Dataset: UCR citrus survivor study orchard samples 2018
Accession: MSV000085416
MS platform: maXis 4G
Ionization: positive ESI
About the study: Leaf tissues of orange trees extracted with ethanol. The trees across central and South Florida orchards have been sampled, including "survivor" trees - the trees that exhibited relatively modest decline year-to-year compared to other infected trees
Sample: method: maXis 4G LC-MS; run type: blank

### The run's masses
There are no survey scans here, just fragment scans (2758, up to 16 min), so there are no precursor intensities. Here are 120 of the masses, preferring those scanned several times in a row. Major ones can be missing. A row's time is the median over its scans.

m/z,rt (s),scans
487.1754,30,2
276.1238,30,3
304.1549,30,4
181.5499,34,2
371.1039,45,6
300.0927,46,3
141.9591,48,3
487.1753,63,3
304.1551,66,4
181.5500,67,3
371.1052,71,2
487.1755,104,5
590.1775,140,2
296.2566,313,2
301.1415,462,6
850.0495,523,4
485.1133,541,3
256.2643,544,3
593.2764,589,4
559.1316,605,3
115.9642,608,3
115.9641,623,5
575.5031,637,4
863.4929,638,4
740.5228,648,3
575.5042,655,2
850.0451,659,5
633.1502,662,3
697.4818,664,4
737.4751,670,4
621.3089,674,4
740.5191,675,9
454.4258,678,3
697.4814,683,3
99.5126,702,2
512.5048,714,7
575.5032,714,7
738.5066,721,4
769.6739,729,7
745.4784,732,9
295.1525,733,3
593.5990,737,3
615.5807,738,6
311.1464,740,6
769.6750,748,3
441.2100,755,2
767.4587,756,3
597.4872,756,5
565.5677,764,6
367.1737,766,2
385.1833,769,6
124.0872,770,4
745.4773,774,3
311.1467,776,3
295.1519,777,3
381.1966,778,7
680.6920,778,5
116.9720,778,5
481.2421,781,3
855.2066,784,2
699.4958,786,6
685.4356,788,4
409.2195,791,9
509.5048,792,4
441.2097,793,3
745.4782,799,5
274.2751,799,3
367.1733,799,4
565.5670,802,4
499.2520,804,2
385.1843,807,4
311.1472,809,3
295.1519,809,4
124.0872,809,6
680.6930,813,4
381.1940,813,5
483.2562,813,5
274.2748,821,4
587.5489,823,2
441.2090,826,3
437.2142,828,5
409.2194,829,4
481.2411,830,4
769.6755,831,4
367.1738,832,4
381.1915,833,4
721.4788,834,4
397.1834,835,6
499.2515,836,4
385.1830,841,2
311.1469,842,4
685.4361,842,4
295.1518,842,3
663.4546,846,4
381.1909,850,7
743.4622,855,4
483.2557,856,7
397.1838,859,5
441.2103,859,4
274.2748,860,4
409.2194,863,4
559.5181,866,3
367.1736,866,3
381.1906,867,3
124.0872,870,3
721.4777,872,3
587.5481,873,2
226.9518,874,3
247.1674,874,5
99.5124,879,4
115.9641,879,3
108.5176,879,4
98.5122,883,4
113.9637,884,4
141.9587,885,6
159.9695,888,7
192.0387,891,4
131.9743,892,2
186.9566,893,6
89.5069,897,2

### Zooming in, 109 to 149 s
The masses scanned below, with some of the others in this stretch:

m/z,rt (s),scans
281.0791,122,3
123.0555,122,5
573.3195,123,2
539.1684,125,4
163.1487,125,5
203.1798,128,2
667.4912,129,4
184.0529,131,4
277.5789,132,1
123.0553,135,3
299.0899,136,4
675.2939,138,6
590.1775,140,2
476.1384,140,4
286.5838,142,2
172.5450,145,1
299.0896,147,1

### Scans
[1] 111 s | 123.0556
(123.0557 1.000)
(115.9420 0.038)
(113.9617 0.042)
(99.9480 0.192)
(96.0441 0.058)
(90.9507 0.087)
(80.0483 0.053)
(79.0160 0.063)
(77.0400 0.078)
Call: Best ion formula, uncertain: C6H7N2O+.

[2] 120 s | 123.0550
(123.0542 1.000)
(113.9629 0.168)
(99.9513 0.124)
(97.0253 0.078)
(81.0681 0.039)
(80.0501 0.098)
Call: Best ion formula, uncertain: C6H7N2O+. A better scan would help confirm this.

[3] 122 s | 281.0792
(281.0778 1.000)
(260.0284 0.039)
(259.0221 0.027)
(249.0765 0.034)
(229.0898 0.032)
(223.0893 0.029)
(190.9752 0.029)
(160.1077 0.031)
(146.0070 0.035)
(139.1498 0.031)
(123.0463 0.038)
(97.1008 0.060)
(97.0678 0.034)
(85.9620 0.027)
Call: Best ion formula, uncertain: C15H14NaO4+. A better scan would help confirm this.

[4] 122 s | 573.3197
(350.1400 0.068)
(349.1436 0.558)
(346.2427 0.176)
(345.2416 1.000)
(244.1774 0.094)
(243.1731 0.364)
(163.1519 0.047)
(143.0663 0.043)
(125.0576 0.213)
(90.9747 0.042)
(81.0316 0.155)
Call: Fragments: 349.1436 C22H21O4+, 125.0576 C5H10NaO2+, 81.0316 C3H6NaO+. Best ion formula, uncertain: C34H46NaO6+. (p = 0.57)

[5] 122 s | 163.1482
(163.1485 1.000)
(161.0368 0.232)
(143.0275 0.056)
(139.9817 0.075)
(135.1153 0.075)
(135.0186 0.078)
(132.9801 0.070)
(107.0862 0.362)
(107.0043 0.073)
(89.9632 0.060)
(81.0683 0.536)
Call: Composition C12H19+; not identified further. A better scan would help confirm this.

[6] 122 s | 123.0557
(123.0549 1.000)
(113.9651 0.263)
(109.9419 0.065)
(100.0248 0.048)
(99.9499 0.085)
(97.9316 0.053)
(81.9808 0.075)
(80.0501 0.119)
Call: Best ion formula, uncertain: C6H7N2O+. A better scan would help confirm this.

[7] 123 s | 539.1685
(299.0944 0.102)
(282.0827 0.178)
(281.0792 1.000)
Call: Composition C30H28NaO8+; not identified further. A better scan would help confirm this. (p = 0.97)

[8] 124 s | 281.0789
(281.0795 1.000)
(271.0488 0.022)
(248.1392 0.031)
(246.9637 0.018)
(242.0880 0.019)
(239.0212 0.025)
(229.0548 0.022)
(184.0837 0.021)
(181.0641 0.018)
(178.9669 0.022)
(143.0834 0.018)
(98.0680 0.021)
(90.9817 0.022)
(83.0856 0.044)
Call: Best ion formula, uncertain: C15H14NaO4+. A better scan would help confirm this.

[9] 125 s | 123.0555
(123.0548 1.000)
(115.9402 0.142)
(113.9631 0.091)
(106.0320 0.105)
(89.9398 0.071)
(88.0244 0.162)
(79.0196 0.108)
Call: Composition C6H7N2O+; not identified further. A better scan would help confirm this.

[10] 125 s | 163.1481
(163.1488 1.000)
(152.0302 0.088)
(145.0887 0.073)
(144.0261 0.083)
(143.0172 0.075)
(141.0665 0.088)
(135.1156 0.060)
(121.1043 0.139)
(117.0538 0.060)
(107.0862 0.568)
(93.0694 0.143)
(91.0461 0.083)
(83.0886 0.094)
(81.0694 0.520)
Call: Composition C12H19+; not identified further. A better scan would help confirm this. (p = 0.98)

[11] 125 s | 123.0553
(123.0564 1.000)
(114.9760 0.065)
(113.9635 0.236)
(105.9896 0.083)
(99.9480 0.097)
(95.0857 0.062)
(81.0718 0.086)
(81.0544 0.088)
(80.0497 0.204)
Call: Best ion formula, uncertain: C6H7N2O+.

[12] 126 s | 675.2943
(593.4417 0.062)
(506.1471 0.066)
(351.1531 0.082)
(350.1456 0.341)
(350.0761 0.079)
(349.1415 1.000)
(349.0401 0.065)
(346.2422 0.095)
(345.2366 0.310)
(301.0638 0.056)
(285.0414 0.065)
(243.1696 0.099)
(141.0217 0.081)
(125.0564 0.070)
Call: Best ion formula, uncertain: C40H44NaO8+. This ion alone may not settle the call. (p = 0.72)

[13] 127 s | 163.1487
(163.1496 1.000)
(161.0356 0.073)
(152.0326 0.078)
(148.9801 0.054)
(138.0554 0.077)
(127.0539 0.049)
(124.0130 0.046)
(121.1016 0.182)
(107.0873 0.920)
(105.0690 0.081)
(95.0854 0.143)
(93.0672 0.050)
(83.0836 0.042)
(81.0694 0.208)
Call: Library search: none. No formula scored well. Precursor loses C3H6 to 121.1016, C5H8 to 95.0854. By mass alone: 121.1016 C9H13+, 105.0690 C8H9+, 95.0854 C7H11+, 81.0694 C6H9+.

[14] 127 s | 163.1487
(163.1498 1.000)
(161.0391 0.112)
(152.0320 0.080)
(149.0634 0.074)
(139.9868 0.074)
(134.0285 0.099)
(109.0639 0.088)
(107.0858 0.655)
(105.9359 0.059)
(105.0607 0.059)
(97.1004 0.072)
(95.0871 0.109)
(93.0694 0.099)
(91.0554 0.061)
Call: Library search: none. Candidate ion formulas, none certain: C12H19+, score 0.31. Precursor loses C4H8 to 107.0858, C5H8 to 95.0871. By mass alone: 107.0858 C8H11+, 97.1004 C7H13+, 93.0694 C7H9+.

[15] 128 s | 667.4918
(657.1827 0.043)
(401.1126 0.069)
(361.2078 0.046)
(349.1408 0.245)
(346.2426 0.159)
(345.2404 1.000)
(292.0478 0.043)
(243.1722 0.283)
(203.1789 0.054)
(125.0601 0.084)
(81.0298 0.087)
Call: Assigned ions: 243.1722 C15H24NaO+, 125.0601 C7H9O2+. Best ion formula, uncertain: C40H68NaO6+. (p = 0.57)

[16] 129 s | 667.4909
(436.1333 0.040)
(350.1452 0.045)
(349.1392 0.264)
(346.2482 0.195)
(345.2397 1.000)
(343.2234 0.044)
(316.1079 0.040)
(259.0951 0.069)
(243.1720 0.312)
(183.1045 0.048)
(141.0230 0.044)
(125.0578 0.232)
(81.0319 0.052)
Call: Assigned product ions: 345.2397 C20H34NaO3+, 243.1720 C15H24NaO+. Best ion formula, uncertain: C40H68NaO6+. (p = 0.57)

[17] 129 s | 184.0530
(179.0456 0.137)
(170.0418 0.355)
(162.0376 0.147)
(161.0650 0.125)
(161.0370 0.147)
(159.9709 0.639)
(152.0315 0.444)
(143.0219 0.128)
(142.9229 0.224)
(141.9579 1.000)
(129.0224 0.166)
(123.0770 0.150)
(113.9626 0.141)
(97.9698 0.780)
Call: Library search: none. No formula scored well.

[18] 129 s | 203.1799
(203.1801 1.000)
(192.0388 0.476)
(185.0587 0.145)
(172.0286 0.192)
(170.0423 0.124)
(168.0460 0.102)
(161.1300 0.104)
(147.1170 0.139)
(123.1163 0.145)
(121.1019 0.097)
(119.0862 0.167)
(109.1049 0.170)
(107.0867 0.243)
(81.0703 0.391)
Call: Peaks explained: 147.1170 C11H15+, 123.1163 C9H15+, 121.1019 C9H13+, 119.0862 C9H11+, 81.0703 C6H9+. Best ion formula, uncertain: C15H23+.

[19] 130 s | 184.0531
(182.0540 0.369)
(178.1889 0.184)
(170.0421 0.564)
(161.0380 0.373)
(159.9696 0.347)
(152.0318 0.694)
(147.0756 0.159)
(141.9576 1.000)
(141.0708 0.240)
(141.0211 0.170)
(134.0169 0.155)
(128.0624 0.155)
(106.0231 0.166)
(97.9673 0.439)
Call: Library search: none. No formula scored well.

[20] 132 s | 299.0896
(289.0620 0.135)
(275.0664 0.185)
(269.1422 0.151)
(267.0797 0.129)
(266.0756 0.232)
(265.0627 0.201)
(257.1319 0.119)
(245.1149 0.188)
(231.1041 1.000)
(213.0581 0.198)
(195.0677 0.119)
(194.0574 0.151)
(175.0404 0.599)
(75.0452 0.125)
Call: Best ion formula, uncertain: C15H16NaO5+. A better scan would help confirm this. Some main peaks are unassigned, so the spectrum may be mixed.

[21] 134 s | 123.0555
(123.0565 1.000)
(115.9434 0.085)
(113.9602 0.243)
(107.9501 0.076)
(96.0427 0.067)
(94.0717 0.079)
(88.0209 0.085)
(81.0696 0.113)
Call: Likely formula C6H6N2O ([M+H]+, ion C6H7N2O+).

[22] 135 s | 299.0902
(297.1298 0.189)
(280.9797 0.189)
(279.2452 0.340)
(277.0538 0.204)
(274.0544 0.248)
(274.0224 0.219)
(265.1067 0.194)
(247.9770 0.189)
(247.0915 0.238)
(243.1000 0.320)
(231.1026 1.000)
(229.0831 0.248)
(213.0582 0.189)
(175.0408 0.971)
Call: Best ion formula, uncertain: C15H16NaO5+. A better scan would help confirm this. Some main peaks are unassigned, so the spectrum may be mixed.

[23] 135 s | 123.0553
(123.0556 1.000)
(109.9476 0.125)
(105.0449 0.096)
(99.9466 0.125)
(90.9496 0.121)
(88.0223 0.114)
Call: Best ion formula, uncertain: C6H7N2O+.

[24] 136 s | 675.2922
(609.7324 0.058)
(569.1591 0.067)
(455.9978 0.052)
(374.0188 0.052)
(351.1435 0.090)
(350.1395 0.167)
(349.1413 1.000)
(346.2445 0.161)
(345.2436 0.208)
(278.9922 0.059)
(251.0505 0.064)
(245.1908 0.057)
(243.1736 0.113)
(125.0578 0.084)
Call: Likely formula C20H22O4 ([2M+Na]+, ion C40H44NaO8+). This ion alone may not settle the call. (p = 0.71)

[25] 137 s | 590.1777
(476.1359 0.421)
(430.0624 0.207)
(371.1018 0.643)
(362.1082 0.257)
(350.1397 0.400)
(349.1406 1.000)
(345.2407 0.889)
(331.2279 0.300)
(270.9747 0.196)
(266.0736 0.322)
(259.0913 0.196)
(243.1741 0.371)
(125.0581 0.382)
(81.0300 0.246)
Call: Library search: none. No formula scored well. Precursor loses C12H20O10 to 266.0736.

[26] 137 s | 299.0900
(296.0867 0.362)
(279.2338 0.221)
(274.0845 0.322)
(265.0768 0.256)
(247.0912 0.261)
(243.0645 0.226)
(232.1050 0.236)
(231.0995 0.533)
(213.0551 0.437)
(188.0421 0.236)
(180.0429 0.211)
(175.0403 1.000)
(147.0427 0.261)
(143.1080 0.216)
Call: Best ion formula, uncertain: C15H16NaO5+. A better scan would help confirm this. Some main peaks are unassigned, so the spectrum may be mixed.

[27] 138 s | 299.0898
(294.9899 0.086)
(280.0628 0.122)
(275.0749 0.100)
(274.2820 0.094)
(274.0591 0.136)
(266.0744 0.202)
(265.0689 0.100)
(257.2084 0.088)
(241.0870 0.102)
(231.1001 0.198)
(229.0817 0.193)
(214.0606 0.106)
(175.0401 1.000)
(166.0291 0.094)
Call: Best ion formula, uncertain: C13H19N2O2S2+. A better scan would help confirm this. Some main peaks are unassigned, so the spectrum may be mixed.

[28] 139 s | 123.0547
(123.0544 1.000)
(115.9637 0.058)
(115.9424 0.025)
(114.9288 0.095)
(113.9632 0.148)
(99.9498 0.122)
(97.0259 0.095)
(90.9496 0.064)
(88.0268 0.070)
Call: Best ion formula, uncertain: C6H7N2O+.

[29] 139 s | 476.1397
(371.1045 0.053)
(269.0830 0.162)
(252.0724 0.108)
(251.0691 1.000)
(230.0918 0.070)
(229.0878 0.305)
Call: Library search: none. No formula scored well.

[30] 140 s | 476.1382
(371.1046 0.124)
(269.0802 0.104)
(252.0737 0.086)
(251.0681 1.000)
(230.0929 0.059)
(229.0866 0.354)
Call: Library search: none. No formula scored well.

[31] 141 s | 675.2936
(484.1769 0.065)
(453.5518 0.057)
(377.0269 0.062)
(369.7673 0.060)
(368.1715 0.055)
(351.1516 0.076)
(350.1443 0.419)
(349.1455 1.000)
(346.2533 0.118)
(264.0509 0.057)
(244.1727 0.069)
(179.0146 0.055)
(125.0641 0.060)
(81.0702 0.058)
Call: Best ion formula, uncertain: C40H44NaO8+. This ion alone may not settle the call.

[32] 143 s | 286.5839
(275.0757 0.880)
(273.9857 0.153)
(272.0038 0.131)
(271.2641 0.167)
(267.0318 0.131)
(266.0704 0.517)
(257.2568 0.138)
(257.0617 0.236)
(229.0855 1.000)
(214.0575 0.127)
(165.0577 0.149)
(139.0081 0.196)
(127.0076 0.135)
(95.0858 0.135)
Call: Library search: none. No formula scored well.

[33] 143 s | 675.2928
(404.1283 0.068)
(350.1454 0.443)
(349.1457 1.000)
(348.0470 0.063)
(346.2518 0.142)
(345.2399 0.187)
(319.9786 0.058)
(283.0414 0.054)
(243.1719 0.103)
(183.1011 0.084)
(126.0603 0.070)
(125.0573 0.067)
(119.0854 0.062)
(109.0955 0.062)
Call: Best ion formula, uncertain: C40H44NaO8+. This ion alone may not settle the call.

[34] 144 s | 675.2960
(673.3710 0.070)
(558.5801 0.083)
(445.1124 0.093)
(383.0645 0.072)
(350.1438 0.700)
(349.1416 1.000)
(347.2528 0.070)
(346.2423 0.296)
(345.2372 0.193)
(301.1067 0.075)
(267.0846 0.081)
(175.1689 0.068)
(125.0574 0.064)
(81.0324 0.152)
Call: C33H37F2N10O4+ fits the precursor's mass; [M+H]+ of C33H36F2N10O4. Structure not assigned.

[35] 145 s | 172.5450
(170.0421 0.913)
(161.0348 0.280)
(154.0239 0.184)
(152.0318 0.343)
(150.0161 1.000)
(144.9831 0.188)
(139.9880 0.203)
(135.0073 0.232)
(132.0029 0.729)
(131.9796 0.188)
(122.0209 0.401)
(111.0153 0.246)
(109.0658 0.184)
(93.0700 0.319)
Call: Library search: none. No formula scored well.

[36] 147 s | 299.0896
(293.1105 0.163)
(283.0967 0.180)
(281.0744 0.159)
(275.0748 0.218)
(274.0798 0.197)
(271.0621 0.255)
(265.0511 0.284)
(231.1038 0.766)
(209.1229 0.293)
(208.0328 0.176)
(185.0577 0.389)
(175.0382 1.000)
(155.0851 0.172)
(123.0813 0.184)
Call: Assigned ions: 185.0577 C10H10NaO2+, 175.0382 C10H7O3+. Best ion formula, uncertain: C15H16NaO5+.

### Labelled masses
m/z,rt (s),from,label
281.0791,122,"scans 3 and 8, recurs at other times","tentatively C15H14NaO4+ (perhaps background, or a peak's tail)"
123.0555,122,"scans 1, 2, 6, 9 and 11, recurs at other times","tentatively C6H7N2O+ (perhaps background, or a peak's tail)"
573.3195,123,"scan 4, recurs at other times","tentatively C34H46NaO6+ (perhaps background, or a peak's tail)"
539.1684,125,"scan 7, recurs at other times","probably C30H28NaO8+ (perhaps background, or a peak's tail)"
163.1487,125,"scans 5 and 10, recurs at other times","probably C12H19+ (perhaps background, or a peak's tail)"
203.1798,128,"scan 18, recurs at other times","tentatively C15H23+ (perhaps background, or a peak's tail)"
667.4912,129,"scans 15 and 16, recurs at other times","tentatively C40H68NaO6+ (perhaps background, or a peak's tail)"
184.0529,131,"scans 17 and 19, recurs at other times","unknown (perhaps background, or a peak's tail)"
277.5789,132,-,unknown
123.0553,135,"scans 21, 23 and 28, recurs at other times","probably C6H6N2O [M+H]+ (perhaps background, or a peak's tail)"
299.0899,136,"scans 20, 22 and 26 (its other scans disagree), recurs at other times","tentatively C15H16NaO5+ (the spectrum may be mixed) (perhaps background, or a peak's tail)"
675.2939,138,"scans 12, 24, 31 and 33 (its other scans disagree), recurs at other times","probably C20H22O4 [2M+Na]+ (perhaps background, or a peak's tail)"
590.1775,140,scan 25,unknown
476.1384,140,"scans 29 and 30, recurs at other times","unknown (perhaps background, or a peak's tail)"
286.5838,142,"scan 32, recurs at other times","unknown (perhaps background, or a peak's tail)"
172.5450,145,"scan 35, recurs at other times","unknown (perhaps background, or a peak's tail)"
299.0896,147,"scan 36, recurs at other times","tentatively C15H16NaO5+ (perhaps background, or a peak's tail)"